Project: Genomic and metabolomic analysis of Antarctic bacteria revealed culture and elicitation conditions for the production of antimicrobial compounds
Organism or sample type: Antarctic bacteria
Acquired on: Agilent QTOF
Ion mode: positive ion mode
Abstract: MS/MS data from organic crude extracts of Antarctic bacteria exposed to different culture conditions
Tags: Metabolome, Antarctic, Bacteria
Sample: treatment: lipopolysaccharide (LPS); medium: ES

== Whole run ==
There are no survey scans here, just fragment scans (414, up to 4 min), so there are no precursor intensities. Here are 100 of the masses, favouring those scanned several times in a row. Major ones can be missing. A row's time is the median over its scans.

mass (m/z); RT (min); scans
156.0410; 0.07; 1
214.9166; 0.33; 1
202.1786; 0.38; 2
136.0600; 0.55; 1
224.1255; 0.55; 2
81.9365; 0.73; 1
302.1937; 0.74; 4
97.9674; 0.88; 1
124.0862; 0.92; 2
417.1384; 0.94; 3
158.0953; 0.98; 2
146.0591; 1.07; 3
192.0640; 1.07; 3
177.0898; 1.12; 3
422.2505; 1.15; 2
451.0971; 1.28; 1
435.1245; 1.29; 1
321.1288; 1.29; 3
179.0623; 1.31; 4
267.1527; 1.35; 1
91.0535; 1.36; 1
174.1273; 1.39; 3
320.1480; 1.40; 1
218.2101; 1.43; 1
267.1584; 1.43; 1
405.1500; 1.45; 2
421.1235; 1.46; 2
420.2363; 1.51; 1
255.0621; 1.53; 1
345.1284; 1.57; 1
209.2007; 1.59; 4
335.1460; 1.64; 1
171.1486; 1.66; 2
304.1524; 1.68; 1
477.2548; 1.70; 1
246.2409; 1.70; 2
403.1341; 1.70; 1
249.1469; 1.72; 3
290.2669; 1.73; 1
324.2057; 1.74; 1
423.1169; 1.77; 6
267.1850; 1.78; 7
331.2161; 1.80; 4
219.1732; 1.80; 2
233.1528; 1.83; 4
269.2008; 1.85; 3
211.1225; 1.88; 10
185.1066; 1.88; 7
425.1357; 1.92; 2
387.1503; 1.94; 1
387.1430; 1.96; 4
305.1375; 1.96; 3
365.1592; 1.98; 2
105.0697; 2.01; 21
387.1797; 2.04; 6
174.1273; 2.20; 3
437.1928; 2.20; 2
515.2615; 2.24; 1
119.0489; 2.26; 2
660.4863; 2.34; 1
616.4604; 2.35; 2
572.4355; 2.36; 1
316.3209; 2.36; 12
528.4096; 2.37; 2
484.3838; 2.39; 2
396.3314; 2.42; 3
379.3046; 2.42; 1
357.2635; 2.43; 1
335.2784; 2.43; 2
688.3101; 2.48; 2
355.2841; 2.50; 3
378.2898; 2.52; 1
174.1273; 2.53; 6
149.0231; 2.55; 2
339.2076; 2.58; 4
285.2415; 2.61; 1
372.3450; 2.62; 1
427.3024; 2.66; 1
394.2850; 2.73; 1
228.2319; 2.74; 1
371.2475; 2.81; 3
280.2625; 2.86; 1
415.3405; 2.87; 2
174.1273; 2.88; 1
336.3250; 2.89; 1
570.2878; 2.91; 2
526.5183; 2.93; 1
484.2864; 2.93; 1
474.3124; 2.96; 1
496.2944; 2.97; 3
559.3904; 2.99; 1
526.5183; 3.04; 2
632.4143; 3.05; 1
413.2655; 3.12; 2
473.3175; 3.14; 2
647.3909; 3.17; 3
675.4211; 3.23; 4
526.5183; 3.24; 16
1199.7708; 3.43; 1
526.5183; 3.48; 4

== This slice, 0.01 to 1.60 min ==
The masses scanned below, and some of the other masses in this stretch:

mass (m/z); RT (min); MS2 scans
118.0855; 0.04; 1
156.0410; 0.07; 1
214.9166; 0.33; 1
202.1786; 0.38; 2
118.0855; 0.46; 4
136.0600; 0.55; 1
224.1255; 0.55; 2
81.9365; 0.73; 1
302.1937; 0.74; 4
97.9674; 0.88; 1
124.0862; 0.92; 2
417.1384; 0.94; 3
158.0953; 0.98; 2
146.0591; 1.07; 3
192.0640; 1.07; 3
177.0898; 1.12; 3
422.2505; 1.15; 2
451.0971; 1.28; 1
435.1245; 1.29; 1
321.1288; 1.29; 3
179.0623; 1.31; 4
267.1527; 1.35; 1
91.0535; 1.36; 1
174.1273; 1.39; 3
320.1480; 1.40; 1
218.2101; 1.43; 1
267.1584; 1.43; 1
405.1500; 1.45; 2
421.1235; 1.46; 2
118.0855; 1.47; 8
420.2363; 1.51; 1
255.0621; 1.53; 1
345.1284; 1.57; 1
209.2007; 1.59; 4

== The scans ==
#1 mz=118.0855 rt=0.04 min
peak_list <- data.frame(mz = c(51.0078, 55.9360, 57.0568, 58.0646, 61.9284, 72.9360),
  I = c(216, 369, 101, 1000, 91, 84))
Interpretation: Losses from the precursor: C2H4O2 to 58.0646. Composition C5H12NO2+; not identified further. A better scan would help confirm this.

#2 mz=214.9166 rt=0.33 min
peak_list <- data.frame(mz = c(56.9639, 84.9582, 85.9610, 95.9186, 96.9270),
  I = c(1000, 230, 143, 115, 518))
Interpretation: Likely inorganic or metal-containing ion.

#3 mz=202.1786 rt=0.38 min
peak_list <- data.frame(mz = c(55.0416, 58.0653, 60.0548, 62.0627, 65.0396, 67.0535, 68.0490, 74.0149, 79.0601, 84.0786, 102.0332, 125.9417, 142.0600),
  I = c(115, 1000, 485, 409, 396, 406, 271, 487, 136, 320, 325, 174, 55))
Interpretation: Fragments: 68.0490 C4H6N+, 67.0535 C5H7+, 65.0396 C5H5+, 58.0653 C3H8N+. Tentative composition C11H24NO2+.

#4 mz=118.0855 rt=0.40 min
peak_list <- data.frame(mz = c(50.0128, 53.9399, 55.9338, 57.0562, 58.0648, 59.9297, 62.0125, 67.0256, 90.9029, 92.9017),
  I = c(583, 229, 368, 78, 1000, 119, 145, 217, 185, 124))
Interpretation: Losses from the precursor: C2H4O2 to 58.0648. Composition C5H12NO2+; not identified further. A better scan would help confirm this. Some main peaks are unassigned, so the spectrum may be mixed.

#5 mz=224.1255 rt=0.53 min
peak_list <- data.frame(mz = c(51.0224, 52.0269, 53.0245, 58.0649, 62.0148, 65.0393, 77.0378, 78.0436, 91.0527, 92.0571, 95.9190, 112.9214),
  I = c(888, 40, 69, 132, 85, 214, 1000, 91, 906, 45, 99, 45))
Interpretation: Tentative composition C12H18NO3+. A better scan would help confirm this.

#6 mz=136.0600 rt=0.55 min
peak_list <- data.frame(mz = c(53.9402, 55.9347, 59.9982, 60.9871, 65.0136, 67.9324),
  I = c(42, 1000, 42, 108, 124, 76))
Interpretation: Tentative composition C5H6N5+. Some main peaks are unassigned, so the spectrum may be mixed.

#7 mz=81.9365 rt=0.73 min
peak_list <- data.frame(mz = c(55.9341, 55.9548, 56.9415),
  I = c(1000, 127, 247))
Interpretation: Likely inorganic or metal-containing ion.

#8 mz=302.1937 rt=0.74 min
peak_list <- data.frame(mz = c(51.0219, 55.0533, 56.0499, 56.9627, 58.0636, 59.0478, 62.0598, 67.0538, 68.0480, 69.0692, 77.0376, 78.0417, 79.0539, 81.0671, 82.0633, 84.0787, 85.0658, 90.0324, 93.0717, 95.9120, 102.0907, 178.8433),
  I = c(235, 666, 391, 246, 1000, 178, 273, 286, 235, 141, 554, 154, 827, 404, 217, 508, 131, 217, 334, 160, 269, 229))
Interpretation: Fragments: 79.0539 C6H7+, 77.0376 C6H5+, 67.0538 C5H7+, 58.0636 C3H8N+, 56.0499 C3H6N+, 55.0533 C4H7+. C15H28NO5+; most likely C15H27NO5 as [M+H]+. No structure assigned.
Ranked candidates for C15H27NO5 [M+H]+:
- CC1(C)CC(OC(=O)CCC(=O)O)CC(C)(C)N1CCO: 0.11
- CC1(C)CC(O)CC(C)(C)N1CCOC(=O)CCC(=O)O: 0.04
- none of these: 0.85

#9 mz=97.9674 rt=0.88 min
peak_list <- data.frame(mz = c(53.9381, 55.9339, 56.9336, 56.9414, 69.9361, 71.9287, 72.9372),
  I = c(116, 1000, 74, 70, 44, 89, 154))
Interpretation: Likely inorganic or metal-containing ion.

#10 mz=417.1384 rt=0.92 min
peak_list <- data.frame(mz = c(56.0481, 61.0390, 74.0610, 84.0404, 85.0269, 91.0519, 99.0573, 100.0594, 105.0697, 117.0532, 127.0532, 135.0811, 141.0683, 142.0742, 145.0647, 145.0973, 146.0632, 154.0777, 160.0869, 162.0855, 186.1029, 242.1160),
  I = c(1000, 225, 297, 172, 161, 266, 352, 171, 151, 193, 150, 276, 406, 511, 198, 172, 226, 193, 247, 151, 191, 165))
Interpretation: Low-mass fragments fit 117.0532 C5H9O3+, 105.0697 C8H9+, 74.0610 C3H8NO+, 56.0481 C3H6N+. Formula: undetermined. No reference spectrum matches.

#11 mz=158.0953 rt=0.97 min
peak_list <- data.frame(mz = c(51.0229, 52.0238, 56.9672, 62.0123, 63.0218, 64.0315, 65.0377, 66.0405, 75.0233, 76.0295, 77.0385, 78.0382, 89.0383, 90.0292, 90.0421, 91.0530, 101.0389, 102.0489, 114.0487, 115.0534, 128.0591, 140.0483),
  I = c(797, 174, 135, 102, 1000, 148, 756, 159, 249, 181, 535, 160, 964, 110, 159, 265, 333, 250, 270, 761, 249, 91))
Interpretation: Tentative formulas, best first: C11H12N+ 0.95. If right, neutral C11H11N, [M+H]+. Under C11H12N+: fragments: 89.0383 C7H5+, 63.0218 C5H3+. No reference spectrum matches.

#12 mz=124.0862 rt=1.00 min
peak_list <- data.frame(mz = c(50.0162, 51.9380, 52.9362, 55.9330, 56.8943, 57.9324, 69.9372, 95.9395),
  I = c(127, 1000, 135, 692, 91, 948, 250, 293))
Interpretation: Likely inorganic or metal-containing ion.

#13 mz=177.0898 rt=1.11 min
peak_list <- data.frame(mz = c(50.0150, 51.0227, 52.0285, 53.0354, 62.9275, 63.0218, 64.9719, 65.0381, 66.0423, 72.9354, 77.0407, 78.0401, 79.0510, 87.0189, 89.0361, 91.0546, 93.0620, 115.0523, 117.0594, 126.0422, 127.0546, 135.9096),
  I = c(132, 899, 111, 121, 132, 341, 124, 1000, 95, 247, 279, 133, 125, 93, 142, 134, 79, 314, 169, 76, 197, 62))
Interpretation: C11H13O2+; most likely C11H12O2 as [M+H]+. No structure assigned. A better scan would help confirm this.

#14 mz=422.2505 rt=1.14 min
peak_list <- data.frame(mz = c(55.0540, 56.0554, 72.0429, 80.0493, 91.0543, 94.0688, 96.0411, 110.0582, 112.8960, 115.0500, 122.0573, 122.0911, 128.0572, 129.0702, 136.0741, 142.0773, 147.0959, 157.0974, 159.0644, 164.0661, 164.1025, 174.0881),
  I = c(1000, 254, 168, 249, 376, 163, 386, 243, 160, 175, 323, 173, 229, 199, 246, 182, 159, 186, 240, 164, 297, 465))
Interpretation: Low-mass fragments fit 129.0702 C10H9+, 91.0543 C7H7+, 80.0493 C5H6N+, 72.0429 C3H6NO+, 55.0540 C4H7+. Often a marker: 91.0543 (benzyl or tropylium); isomers are possible. Formula: undetermined. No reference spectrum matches.

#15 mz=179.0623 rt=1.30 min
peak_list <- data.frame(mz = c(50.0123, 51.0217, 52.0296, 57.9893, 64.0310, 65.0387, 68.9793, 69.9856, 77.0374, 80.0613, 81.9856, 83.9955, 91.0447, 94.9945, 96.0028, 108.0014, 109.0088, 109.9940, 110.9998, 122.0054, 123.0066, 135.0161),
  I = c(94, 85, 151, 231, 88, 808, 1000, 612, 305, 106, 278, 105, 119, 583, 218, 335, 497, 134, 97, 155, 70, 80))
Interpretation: Peaks explained: 122.0054 C6H4NS+, 109.0088 C6H5S+, 94.9945 C5H3S+, 77.0374 C6H5+, 68.9793 C3HS+, 65.0387 C5H5+. Tentatively N,N-dimethyl-1,3-benzothiazol-2-amine, CN(C)c1nc2ccccc2s1 (C9H10N2S, [M+H]+).
Ranked candidates for C9H10N2S [M+H]+:
- N,N-dimethyl-1,3-benzothiazol-2-amine, CN(C)c1nc2ccccc2s1: 0.61
- none of these: 0.39

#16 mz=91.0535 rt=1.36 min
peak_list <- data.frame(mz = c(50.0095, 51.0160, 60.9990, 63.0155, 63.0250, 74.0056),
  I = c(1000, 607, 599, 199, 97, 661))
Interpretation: Composition C7H7+; not identified further. A better scan would help confirm this. Some main peaks are unassigned, so the spectrum may be mixed.

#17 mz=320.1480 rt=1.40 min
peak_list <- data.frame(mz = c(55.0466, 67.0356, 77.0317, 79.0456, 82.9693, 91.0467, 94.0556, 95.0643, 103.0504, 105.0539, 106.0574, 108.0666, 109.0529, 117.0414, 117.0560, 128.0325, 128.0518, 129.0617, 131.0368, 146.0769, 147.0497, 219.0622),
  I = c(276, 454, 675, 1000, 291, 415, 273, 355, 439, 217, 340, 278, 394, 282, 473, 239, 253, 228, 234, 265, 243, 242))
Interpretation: Composition C17H22NO5+; not identified further. A better scan would help confirm this. Some main peaks are unassigned, so the spectrum may be mixed.

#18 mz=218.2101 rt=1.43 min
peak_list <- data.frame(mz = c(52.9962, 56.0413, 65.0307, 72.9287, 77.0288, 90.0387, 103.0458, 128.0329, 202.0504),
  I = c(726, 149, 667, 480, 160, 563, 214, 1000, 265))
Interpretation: Tentative composition C12H28NO2+. Some main peaks are unassigned, so the spectrum may be mixed.

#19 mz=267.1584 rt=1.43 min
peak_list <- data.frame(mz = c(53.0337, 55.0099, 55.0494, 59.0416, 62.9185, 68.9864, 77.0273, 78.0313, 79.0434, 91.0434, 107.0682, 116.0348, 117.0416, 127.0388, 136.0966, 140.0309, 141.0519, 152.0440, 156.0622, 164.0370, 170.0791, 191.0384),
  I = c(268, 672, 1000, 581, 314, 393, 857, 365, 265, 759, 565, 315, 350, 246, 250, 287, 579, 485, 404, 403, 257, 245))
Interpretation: Tentative composition C15H23O4+. A better scan would help confirm this. Some main peaks are unassigned, so the spectrum may be mixed.

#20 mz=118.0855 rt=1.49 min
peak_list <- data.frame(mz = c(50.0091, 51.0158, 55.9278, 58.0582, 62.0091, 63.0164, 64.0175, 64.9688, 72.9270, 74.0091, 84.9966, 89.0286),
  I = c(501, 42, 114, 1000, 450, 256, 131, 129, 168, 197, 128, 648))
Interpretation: Tentative composition C5H12NO2+. Some main peaks are unassigned, so the spectrum may be mixed.

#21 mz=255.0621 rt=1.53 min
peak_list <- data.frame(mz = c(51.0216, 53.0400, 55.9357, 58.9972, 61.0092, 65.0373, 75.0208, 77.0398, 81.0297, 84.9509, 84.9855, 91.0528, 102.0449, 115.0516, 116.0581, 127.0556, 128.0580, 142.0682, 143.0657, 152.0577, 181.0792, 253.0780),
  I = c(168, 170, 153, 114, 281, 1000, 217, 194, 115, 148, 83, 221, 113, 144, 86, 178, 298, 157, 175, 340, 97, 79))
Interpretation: Tentative composition C15H11O4+. A better scan would help confirm this. Some main peaks are unassigned, so the spectrum may be mixed.

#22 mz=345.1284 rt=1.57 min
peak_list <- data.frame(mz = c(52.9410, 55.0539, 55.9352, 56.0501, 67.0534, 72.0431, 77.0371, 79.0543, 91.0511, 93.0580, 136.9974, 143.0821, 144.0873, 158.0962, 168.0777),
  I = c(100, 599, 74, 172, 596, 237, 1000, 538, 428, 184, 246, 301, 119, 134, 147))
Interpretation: C17H22NaO6+; most likely C17H22O6 as [M+Na]+. No structure assigned. This ion alone may not settle the call.

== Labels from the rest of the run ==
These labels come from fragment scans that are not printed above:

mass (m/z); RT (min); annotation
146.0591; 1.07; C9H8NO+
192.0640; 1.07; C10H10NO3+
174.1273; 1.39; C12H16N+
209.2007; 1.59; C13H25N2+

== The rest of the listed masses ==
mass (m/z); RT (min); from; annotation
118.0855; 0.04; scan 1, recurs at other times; probably C5H12NO2+ (perhaps background, or a peak's tail)
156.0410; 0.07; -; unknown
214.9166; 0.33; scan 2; probably an inorganic or metal-containing ion
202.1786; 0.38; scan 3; tentatively C11H24NO2+
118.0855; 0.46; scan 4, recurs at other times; probably C5H12NO2+ (the spectrum may be mixed) (perhaps background, or a peak's tail)
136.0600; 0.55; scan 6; tentatively C5H6N5+ (the spectrum may be mixed)
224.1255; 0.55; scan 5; tentatively C12H18NO3+
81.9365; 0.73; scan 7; probably an inorganic or metal-containing ion
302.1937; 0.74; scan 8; probably C15H27NO5 [M+H]+
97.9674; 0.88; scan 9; probably an inorganic or metal-containing ion
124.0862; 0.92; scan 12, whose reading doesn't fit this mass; unknown
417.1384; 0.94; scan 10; unknown
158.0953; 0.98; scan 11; unknown
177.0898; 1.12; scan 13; probably C11H12O2 [M+H]+
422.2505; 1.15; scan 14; unknown
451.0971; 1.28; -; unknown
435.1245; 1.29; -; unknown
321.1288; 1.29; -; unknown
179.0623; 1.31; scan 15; tentatively N,N-dimethyl-1,3-benzothiazol-2-amine, C9H10N2S [M+H]+, usually a lab contaminant
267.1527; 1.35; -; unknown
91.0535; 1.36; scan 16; probably C7H7+ (the spectrum may be mixed)
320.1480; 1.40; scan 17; probably C17H22NO5+ (the spectrum may be mixed)
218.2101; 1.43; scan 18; tentatively C12H28NO2+ (the spectrum may be mixed)
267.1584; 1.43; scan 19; tentatively C15H23O4+ (the spectrum may be mixed)
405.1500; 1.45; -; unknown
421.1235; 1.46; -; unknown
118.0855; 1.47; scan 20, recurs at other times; tentatively C5H12NO2+ (the spectrum may be mixed) (perhaps background, or a peak's tail)
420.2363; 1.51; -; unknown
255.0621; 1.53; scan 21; tentatively C15H11O4+ (the spectrum may be mixed)
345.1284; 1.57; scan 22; probably C17H22O6 [M+Na]+